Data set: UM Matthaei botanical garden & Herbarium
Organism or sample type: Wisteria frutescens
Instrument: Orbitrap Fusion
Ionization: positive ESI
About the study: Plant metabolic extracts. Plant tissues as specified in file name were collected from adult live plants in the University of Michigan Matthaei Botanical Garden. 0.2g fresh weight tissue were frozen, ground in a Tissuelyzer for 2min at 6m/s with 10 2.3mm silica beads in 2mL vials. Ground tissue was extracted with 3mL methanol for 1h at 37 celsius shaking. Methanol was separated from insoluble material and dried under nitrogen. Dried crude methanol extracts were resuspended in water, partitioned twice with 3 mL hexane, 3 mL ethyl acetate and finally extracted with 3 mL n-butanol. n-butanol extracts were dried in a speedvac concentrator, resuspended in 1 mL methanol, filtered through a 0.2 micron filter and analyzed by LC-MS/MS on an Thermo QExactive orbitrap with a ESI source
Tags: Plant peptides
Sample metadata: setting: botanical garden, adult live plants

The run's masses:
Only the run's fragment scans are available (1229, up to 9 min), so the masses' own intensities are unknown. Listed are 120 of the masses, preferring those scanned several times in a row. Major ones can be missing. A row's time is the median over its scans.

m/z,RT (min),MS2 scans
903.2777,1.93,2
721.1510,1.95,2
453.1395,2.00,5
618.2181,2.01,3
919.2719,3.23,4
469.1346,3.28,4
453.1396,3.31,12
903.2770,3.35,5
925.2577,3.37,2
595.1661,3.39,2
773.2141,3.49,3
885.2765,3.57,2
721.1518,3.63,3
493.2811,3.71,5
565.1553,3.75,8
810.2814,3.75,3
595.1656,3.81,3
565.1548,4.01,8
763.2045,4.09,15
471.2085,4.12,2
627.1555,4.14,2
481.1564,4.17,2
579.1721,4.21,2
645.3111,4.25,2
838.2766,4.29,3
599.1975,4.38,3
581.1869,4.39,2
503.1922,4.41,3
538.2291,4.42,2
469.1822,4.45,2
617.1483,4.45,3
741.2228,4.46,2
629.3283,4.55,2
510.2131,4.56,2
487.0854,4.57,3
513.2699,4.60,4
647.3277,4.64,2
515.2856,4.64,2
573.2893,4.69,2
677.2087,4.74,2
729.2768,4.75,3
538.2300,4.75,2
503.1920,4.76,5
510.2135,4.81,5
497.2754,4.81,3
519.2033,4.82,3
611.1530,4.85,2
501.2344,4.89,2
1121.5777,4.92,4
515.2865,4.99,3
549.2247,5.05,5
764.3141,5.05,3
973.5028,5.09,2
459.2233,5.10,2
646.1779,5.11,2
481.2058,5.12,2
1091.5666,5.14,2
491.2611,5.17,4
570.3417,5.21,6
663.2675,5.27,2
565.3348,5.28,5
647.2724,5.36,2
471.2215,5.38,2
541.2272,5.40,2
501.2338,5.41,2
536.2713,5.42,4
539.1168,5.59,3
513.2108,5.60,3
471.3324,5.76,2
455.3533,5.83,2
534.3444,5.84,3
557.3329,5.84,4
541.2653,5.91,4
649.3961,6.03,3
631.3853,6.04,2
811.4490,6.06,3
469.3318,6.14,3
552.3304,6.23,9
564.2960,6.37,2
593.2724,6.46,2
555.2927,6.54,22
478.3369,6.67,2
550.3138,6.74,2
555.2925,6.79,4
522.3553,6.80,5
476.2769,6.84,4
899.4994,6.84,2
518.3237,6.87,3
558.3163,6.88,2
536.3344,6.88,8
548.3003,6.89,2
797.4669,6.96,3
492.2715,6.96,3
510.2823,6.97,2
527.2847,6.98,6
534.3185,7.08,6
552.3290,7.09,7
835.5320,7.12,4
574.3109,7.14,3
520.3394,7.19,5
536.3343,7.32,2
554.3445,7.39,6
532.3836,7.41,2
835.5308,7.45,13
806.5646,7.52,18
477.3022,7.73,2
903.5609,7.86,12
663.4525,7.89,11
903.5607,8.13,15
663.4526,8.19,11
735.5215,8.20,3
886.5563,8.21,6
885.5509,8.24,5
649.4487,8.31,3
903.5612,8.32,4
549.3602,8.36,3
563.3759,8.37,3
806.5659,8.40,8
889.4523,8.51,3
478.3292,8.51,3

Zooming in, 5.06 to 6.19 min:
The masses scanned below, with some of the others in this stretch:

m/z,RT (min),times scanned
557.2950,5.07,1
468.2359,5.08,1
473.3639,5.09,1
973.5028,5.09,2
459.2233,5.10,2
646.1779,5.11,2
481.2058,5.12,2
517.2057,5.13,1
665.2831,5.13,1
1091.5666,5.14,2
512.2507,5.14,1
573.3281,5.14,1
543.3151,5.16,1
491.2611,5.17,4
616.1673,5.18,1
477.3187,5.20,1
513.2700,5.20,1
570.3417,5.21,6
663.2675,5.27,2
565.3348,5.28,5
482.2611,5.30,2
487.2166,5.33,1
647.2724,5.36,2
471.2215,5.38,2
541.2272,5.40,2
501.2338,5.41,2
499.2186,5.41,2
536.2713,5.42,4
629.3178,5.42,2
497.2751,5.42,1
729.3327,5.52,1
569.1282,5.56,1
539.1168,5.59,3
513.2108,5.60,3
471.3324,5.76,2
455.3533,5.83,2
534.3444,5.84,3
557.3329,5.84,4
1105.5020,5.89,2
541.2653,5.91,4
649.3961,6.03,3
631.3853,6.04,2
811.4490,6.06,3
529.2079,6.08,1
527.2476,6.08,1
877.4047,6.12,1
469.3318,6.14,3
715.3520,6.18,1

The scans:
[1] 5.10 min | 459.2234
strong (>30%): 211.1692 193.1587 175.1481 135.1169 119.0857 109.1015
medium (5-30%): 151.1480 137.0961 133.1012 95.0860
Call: [M+H]+ of C22H34O10; a weak lead is CC1=CC(=O)CC(C)(C)C1CCC(C)OC1OC(COC(=O)CC(=O)O)C(O)C(O)C1O or something close to it.
Peak formulas, by exact mass:
  211.1692 C13H23O2+
  193.1587 C13H21O+
  175.1481 C13H19+
  151.1480 C11H19+
  137.0961 C9H13O+
  135.1169 C10H15+
  133.1012 C10H13+
  119.0857 C9H11+
  109.1015 C8H13+
  95.0860 C7H11+

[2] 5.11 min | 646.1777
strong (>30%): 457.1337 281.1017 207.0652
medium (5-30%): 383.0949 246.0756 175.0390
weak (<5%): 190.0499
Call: Candidate ion formulas, none certain: C30H32NO15+, score 0.33.

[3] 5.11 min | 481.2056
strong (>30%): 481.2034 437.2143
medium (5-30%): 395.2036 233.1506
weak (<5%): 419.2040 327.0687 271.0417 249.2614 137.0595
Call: Appears at about the same time as scan 1, and the two masses fit one molecule, C22H34O10, as [M+H]+ there and [M+Na]+ here. The ion is then C22H34NaO10+.
Possible structures for C22H34O10 [M+Na]+ (probability):
  CC1=CC(=O)CC(C)(C)C1CCC(C)OC1OC(COC(=O)CC(=O)O)C(O)C(O)C1O 35%
  something else 65%
Peak formulas, by exact mass:
  481.2034 precursor
  437.2143 C21H34NaO8+
  419.2040 C21H32NaO7+
  395.2036 C19H32NaO7+
  327.0687 C12H16NaO9+
  271.0417 C9H12NaO8+
  233.1506 C13H22NaO2+
  137.0595 C8H9O2+

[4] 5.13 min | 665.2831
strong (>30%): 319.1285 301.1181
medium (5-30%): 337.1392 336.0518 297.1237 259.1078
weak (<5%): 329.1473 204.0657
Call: Ion formula probably C31H46NaO14+. This scan alone may not settle the call.
Peak formulas, by exact mass:
  337.1392 C19H22NaO4+
  319.1285 C19H20NaO3+
  259.1078 C17H16NaO+

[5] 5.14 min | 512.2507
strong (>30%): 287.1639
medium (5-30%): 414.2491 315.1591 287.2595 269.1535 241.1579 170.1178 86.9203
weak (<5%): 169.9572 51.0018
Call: Ion formula probably C25H38NO10+.
Peak formulas, by exact mass:
  414.2491 C21H36NO7+
  315.1591 C19H23O4+
  287.1639 C18H23O3+
  269.1535 C18H21O2+
  241.1579 C17H21O+
  170.1178 C9H16NO2+

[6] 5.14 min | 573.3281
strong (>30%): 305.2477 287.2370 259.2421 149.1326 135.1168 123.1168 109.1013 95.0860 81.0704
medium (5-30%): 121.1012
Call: C29H49O11+; most likely C29H48O11 as [M+H]+. No structure assigned.
Peak formulas, by exact mass:
  305.2477 C20H33O2+
  287.2370 C20H31O+
  259.2421 C19H31+
  149.1326 C11H17+
  135.1168 C10H15+
  123.1168 C9H15+
  121.1012 C9H13+
  109.1013 C8H13+
  95.0860 C7H11+
  81.0704 C6H9+

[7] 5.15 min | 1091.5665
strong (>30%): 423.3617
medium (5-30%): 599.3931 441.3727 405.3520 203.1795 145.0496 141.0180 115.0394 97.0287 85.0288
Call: CC1(C)CC2C3=CCC4C5(C)CCC(OC6OC(C(=O)O)C(O)C(O)C6OC6OC(CO)C(O)C(O)C6OC6OC(CO)C(O)C(O)C6O)C(C)(CO)C5CCC4(C)C3(C)CCC2(C)CC1OC1OCC(O)C(O)C1O or a close isomer (C53H86O23, [M+H]+).
Peak formulas, by exact mass:
  441.3727 C30H49O2+
  423.3617 C30H47O+
  405.3520 C30H45+
  203.1795 C15H23+
  145.0496 C6H9O4+
  141.0180 C6H5O4+
  115.0394 C5H7O3+
  97.0287 C5H5O2+
  85.0288 C4H5O2+

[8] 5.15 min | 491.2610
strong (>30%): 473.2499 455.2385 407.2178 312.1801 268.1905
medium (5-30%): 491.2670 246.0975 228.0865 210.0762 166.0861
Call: Candidate ion formulas, none certain: C22H39N2O10+, score 0.51; C23H43N2O5S2+, score 0.09. The first would be C22H38N2O10 as [M+H]+. Under C22H39N2O10+: fragment formulas: 473.2499 C22H37N2O9+, 455.2385 C22H35N2O8+, 407.2178 C21H31N2O6+, 312.1801 C16H26NO5+, 268.1905 C15H26NO3+, 246.0975 C10H16NO6+, 228.0865 C10H14NO5+, 210.0762 C10H12NO4+, 166.0861 C9H12NO2+. Mass differences fit H2O to 473.2499, 2 H2O to 455.2385.

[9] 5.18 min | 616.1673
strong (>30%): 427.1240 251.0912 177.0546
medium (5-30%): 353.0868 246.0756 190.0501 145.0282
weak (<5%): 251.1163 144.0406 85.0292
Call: Candidate ion formulas, none certain: C29H30NO14+, score 0.35.

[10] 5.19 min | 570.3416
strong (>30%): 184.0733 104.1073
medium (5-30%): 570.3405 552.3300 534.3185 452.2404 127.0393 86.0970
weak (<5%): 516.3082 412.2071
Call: A weak lead: LPC 18:1;O3, C26H52NO10P, [M+H]+.
Peak formulas, by exact mass:
  570.3405 precursor
  552.3300 C26H51NO9P+
  534.3185 C26H49NO8P+
  452.2404 C20H39NO8P+
  412.2071 C17H35NO8P+
  184.0733 C5H15NO4P+
  127.0393 C6H7O3+
  104.1073 C5H14NO+
  86.0970 C5H12N+

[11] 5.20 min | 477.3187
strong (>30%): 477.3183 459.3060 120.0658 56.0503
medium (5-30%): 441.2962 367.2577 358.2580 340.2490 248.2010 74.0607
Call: Candidate ion formulas, none certain: C23H45N2O8+, score 0.31. Mass differences fit H2O to 459.3060, 2 H2O to 441.2962. By mass alone: 120.0658 C4H10NO3+, 74.0607 C3H8NO+, 56.0503 C3H6N+.

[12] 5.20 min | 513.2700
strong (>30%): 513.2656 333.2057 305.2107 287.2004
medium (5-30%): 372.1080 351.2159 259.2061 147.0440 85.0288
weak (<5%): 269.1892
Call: Ion formula probably C26H41O10+.
Peak formulas, by exact mass:
  513.2656 precursor
  351.2159 C20H31O5+
  333.2057 C20H29O4+
  305.2107 C19H29O3+
  287.2004 C19H27O2+
  269.1892 C19H25O+
  259.2061 C18H27O+
  147.0440 C9H7O2+
  85.0288 C4H5O2+

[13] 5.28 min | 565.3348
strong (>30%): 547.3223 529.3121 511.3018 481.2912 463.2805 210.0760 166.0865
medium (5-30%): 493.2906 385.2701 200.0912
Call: Mass differences fit H2O to 547.3223, 2 H2O to 529.3121, 3 H2O to 511.3018, C6H12O6 to 385.2701.

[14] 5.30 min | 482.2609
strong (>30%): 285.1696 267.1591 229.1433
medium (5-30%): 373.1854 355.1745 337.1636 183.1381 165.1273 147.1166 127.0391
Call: Ion formula probably C21H40NO11+.
Peak formulas, by exact mass:
  373.1854 C18H29O8+
  355.1745 C18H27O7+
  337.1636 C18H25O6+
  285.1696 C15H25O5+
  229.1433 C12H21O4+
  183.1381 C11H19O2+
  165.1273 C11H17O+
  147.1166 C11H15+
  127.0391 C6H7O3+

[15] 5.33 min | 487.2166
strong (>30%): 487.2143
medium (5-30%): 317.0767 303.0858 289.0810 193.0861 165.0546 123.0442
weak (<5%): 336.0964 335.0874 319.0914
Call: Ion formula probably C23H35O11+. This scan alone may not settle the call.
Peak formulas, by exact mass:
  487.2143 precursor
  193.0861 C11H13O3+
  165.0546 C9H9O3+
  123.0442 C7H7O2+

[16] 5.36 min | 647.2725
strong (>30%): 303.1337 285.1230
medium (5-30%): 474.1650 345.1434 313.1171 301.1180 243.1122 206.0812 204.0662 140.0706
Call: Ion formula probably C31H44NaO13+. Another ion of the same compound would help confirm this.
Peak formulas, by exact mass:
  303.1337 C19H20NaO2+
  301.1180 C19H18NaO2+
  285.1230 C19H18NaO+

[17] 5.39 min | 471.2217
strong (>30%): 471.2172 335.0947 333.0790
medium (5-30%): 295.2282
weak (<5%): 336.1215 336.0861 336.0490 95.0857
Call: C21H36NaO10+; most likely C21H36O10 as [M+Na]+. No structure assigned.
Possible structures for C21H36O10 [M+Na]+ (probability):
  CC(C)=CCCC(C)=CCOC1OC(COC2OC(CO)C(O)C2O)C(O)C(O)C1O 9%
  Linalyl beta-vicianoside, C=CC(C)(CCC=C(C)C)OC1OC(COC2OCC(O)C(O)C2O)C(O)C(O)C1O 6%
  C=CC(C)(CCC=C(C)C)OC1OC(COC2OC(CO)C(O)C2O)C(O)C(O)C1O 5%
  C=CC(C)(CCC=C(C)C)OC1OC(COC2OCC(O)(CO)C2O)C(O)C(O)C1O 4%
  something else 76%
Peak formulas, by exact mass:
  471.2172 precursor
  335.0947 C11H20NaO10+
  333.0790 C11H18NaO10+
  295.2282 C18H31O3+
  95.0857 C7H11+

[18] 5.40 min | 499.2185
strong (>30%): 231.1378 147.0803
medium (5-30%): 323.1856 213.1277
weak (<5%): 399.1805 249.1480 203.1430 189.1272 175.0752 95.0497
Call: Ion formula probably C24H35O11+. This scan alone may not settle the call.
Peak formulas, by exact mass:
  399.1805 C23H27O6+
  323.1856 C18H27O5+
  231.1378 C15H19O2+
  213.1277 C15H17O+
  189.1272 C13H17O+
  175.0752 C11H11O2+
  147.0803 C10H11O+
  95.0497 C6H7O+

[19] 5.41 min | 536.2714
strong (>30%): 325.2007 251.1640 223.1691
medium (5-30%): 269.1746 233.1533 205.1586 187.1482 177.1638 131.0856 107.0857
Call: C24H42NO12+; most likely C24H38O12 as [M+NH4]+. No structure assigned. This scan alone may not settle the call.
Peak formulas, by exact mass:
  325.2007 C18H29O5+
  269.1746 C15H25O4+
  251.1640 C15H23O3+
  233.1533 C15H21O2+
  223.1691 C14H23O2+
  205.1586 C14H21O+
  187.1482 C14H19+
  177.1638 C13H21+
  131.0856 C10H11+
  107.0857 C8H11+

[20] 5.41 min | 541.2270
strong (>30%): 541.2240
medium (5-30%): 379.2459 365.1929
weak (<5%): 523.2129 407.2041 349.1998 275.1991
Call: Elutes with scan 19, and together they fit one molecule, C24H38O12, as [M+NH4]+ there and [M+Na]+ here. The ion is then C24H38NaO12+.
Peak formulas, by exact mass:
  541.2240 precursor
  523.2129 C24H36NaO11+
  365.1929 C18H30NaO6+

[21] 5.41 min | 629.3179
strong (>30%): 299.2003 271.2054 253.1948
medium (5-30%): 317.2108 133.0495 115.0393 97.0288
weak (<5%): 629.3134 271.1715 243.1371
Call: Ion formula C31H49O13+; adduct and structure open.
Peak formulas, by exact mass:
  629.3134 precursor
  317.2108 C20H29O3+
  299.2003 C20H27O2+
  271.2054 C19H27O+
  253.1948 C19H25+
  133.0495 C5H9O4+
  115.0393 C5H7O3+
  97.0288 C5H5O2+

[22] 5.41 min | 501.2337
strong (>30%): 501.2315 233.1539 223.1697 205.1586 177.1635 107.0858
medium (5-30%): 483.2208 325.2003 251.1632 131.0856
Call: Ion formula probably C22H38NaO11+. This scan alone may not settle the call.
Peak formulas, by exact mass:
  501.2315 precursor
  483.2208 C22H36NaO10+
  233.1539 C15H21O2+
  223.1697 C14H23O2+
  205.1586 C14H21O+
  177.1635 C13H21+
  131.0856 C10H11+
  107.0858 C8H11+

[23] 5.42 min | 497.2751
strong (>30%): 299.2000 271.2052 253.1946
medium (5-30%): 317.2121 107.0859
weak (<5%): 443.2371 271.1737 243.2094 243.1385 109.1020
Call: C26H41O9+; most likely C26H40O9 as [M+H]+. No structure assigned.
Peak formulas, by exact mass:
  317.2121 C20H29O3+
  299.2000 C20H27O2+
  271.2052 C19H27O+
  253.1946 C19H25+
  243.1385 C16H19O2+
  109.1020 C8H13+
  107.0859 C8H11+

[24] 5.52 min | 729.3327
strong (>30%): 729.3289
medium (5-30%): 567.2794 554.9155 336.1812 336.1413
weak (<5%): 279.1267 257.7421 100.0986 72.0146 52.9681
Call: Ion formula probably C33H54NaO16+. Another ion of the same compound would help confirm this.

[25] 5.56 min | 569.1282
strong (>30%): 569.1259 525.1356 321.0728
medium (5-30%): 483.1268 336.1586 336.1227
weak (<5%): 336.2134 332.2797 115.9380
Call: Likely 6''-O-Malonylwistin, COc1ccc(-c2coc3cc(OC4OC(COC(=O)CC(=O)O)C(O)C(O)C4O)c(OC)cc3c2=O)cc1 or a close isomer (C26H26O13, [M+Na]+).
Possible structures for C26H26O13 [M+Na]+ (probability):
  6''-O-Malonylwistin, COc1ccc(-c2coc3cc(OC4OC(COC(=O)CC(=O)O)C(O)C(O)C4O)c(OC)cc3c2=O)cc1 17%
  something else 83%
Peak formulas, by exact mass:
  569.1259 precursor
  525.1356 C25H26NaO11+
  483.1268 C23H24NaO10+
  321.0728 C17H14NaO5+

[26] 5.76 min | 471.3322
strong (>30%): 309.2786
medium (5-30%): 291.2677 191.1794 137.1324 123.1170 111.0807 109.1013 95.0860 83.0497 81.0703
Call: C26H47O7+; most likely C26H46O7 as [M+H]+. No structure assigned.
Peak formulas, by exact mass:
  309.2786 C20H37O2+
  291.2677 C20H35O+
  191.1794 C14H23+
  137.1324 C10H17+
  123.1170 C9H15+
  111.0807 C7H11O+
  109.1013 C8H13+
  95.0860 C7H11+
  83.0497 C5H7O+
  81.0703 C6H9+

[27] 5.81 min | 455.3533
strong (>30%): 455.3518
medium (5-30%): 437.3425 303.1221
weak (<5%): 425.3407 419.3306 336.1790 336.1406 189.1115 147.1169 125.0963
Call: Ion formula C30H47O3+; adduct and structure open.
Peak formulas, by exact mass:
  455.3518 precursor
  437.3425 C30H45O2+
  425.3407 C29H45O2+
  419.3306 C30H43O+
  147.1169 C11H15+
  125.0963 C8H13O+

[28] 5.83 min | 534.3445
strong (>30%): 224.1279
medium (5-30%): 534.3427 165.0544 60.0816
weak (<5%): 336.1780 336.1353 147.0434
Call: Ion formula probably C30H48NO7+. This scan alone may not settle the call.
Peak formulas, by exact mass:
  534.3427 precursor
  224.1279 C12H18NO3+
  165.0544 C9H9O3+
  60.0816 C3H10N+

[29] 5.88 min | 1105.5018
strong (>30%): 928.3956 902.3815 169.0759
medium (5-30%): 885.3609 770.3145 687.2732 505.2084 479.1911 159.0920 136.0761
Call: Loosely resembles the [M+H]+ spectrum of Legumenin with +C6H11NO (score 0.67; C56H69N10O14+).

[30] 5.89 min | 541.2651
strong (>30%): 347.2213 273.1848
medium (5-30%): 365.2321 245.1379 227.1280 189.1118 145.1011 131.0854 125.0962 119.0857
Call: Ion formula probably C27H41O11+.
Peak formulas, by exact mass:
  365.2321 C21H33O5+
  347.2213 C21H31O4+
  273.1848 C18H25O2+
  245.1379 C12H21O5+
  227.1280 C12H19O4+
  189.1118 C9H17O4+
  145.1011 C11H13+
  131.0854 C10H11+
  125.0962 C8H13O+
  119.0857 C9H11+

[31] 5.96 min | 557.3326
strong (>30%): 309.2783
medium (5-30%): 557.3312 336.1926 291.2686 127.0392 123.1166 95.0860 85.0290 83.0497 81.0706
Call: Ion formula C29H49O10+; adduct and structure open. This scan alone may not settle the call.
Peak formulas, by exact mass:
  557.3312 precursor
  336.1926 C19H28O5+•
  309.2783 C20H37O2+
  291.2686 C20H35O+
  127.0392 C6H7O3+
  123.1166 C9H15+
  95.0860 C7H11+
  85.0290 C4H5O2+
  83.0497 C5H7O+
  81.0706 C6H9+

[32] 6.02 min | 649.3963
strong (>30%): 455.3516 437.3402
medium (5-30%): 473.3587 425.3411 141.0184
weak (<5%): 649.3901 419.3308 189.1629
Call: C36H57O10+; most likely C36H56O10 as [M+H]+. No structure assigned.
Peak formulas, by exact mass:
  649.3901 precursor
  455.3516 C30H47O3+
  437.3402 C30H45O2+
  425.3411 C29H45O2+
  189.1629 C14H21+
  141.0184 C6H5O4+

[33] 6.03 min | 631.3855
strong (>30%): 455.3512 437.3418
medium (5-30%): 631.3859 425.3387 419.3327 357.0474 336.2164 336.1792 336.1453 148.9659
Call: Comes out with scan 32, and together they fit one molecule, C36H56O10, as [M+H]+ there and [M+H-H2O]+ here. The ion is then C36H55O9+.
Peak formulas, by exact mass:
  631.3859 precursor
  455.3512 C30H47O3+
  437.3418 C30H45O2+
  425.3387 C29H45O2+
  419.3327 C30H43O+

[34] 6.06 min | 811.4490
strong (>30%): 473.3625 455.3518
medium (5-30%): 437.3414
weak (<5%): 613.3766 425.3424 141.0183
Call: C42H67O15+; most likely C42H66O15 as [M+H]+. No structure assigned.
Possible structures for C42H66O15 [M+H]+ (probability):
  Azukisaponin III, CC1(C(=O)O)CCC2(C)CCC3(C)C(=CCC4C5(C)CCC(OC6OC(C(=O)O)C(O)C(O)C6OC6OC(CO)C(O)C(O)C6O)C(C)(CO)C5CCC43C)C2C1 10%
  something else 90%
Peak formulas, by exact mass:
  473.3625 C30H49O4+
  455.3518 C30H47O3+
  437.3414 C30H45O2+
  425.3424 C29H45O2+
  141.0183 C6H5O4+

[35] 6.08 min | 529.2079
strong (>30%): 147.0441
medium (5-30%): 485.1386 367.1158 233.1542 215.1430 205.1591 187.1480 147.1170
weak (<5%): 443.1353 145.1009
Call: C26H34NaO10+; most likely C26H34O10 as [M+Na]+. No structure assigned. This scan alone may not settle the call.
Peak formulas, by exact mass:
  485.1386 C23H26NaO10+
  367.1158 C19H20NaO6+
  233.1542 C15H21O2+
  215.1430 C15H19O+
  205.1591 C14H21O+
  187.1480 C14H19+
  147.1170 C11H15+
  147.0441 C9H7O2+
  145.1009 C11H13+

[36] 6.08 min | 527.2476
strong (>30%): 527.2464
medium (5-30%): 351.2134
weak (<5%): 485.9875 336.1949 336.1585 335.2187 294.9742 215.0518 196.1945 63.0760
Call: Ion formula probably C26H39O11+. This scan alone may not settle the call.

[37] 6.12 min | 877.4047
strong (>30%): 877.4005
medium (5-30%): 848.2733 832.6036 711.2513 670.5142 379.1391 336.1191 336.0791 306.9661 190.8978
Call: C47H58N4NaO11+; most likely C47H58N4O11 as [M+Na]+. No structure assigned. Another ion of the same compound would help confirm this.

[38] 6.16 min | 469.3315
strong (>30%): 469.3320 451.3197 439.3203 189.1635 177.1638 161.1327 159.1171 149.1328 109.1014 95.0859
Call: Ion formula C30H45O4+; adduct and structure open.
Peak formulas, by exact mass:
  469.3320 precursor
  451.3197 C30H43O3+
  439.3203 C29H43O3+
  189.1635 C14H21+
  177.1638 C13H21+
  161.1327 C12H17+
  159.1171 C12H15+
  149.1328 C11H17+
  109.1014 C8H13+
  95.0859 C7H11+

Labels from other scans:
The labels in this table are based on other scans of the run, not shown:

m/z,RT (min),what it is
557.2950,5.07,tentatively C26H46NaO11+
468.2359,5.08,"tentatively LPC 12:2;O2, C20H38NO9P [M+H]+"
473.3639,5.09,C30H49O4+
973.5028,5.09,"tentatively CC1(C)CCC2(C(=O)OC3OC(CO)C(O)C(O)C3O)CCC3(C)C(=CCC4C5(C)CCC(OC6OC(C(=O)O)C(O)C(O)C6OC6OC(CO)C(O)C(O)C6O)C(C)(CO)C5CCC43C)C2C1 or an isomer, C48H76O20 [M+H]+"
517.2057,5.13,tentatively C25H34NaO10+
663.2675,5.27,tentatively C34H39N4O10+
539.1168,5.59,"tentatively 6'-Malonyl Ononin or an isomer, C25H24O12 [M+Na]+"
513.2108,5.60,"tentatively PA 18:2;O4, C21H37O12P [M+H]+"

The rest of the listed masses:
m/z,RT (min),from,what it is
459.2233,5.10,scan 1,"tentatively CC1=CC(=O)CC(C)(C)C1CCC(C)OC1OC(COC(=O)CC(=O)O)C(O)C(O)C1O or an isomer, C22H34O10 [M+H]+"
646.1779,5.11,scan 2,no label
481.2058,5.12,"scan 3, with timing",probably [M+Na]+ of the molecule that gives 459.2233 (C22H34O10)
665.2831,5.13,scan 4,tentatively C31H46NaO14+
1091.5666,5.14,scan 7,"CC1(C)CC2C3=CCC4C5(C)CCC(OC6OC(C(=O)O)C(O)C(O)C6OC6OC(CO)C(O)C(O)C6OC6OC(CO)C(O)C(O)C6O)C(C)(CO)C5CCC4(C)C3(C)CCC2(C)CC1OC1OCC(O)C(O)C1O or an isomer, C53H86O23 [M+H]+"
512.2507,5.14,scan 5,tentatively C25H38NO10+
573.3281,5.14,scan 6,probably C29H48O11 [M+H]+
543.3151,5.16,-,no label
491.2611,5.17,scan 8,no label
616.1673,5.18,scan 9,no label
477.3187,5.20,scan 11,no label
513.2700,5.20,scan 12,tentatively C26H41O10+
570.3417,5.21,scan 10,"tentatively LPC 18:1;O3, C26H52NO10P [M+H]+"
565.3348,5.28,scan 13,no label
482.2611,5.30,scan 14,tentatively C21H40NO11+
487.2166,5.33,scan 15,tentatively C23H35O11+
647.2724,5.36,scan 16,tentatively C31H44NaO13+
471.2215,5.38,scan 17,probably C21H36O10 [M+Na]+
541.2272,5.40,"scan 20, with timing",probably [M+Na]+ of the molecule that gives 536.2713 (C24H38O12)
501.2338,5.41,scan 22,tentatively C22H38NaO11+
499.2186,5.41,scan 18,tentatively C24H35O11+
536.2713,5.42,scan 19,probably C24H38O12 [M+NH4]+
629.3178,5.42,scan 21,C31H49O13+
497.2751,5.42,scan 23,probably C26H40O9 [M+H]+
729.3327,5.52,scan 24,tentatively C33H54NaO16+
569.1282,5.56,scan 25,"likely 6''-O-Malonylwistin or an isomer, C26H26O13 [M+Na]+"
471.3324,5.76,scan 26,probably C26H46O7 [M+H]+
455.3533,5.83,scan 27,C30H47O3+
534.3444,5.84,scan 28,tentatively C30H48NO7+
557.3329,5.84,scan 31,probably C29H49O10+
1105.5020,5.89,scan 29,no label
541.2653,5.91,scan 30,tentatively C27H41O11+
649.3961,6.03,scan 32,probably C36H56O10 [M+H]+
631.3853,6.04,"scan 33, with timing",probably [M+H-H2O]+ of the molecule that gives 649.3961 (C36H56O10)
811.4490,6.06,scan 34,probably C42H66O15 [M+H]+
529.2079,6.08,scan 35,probably C26H34O10 [M+Na]+
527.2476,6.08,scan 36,tentatively C26H39O11+
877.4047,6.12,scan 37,probably C47H58N4O11 [M+Na]+
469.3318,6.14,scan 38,C30H45O4+
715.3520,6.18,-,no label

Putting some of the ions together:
- At 5.10 min, 2 masses probably come from one molecule, tentatively CC1=CC(=O)CC(C)(C)C1CCC(C)OC1OC(COC(=O)CC(=O)O)C(O)C(O)C1O or an isomer (C22H34O10): 459.2233 [M+H]+ and 481.2058 [M+Na]+.
- At 5.42 min, 2 masses probably come from one molecule, C24H38O12: 536.2713 [M+NH4]+ and 541.2272 [M+Na]+.
- At 6.03 min, 2 masses probably come from one molecule, C36H56O10: 649.3961 [M+H]+ and 631.3853 [M+H-H2O]+.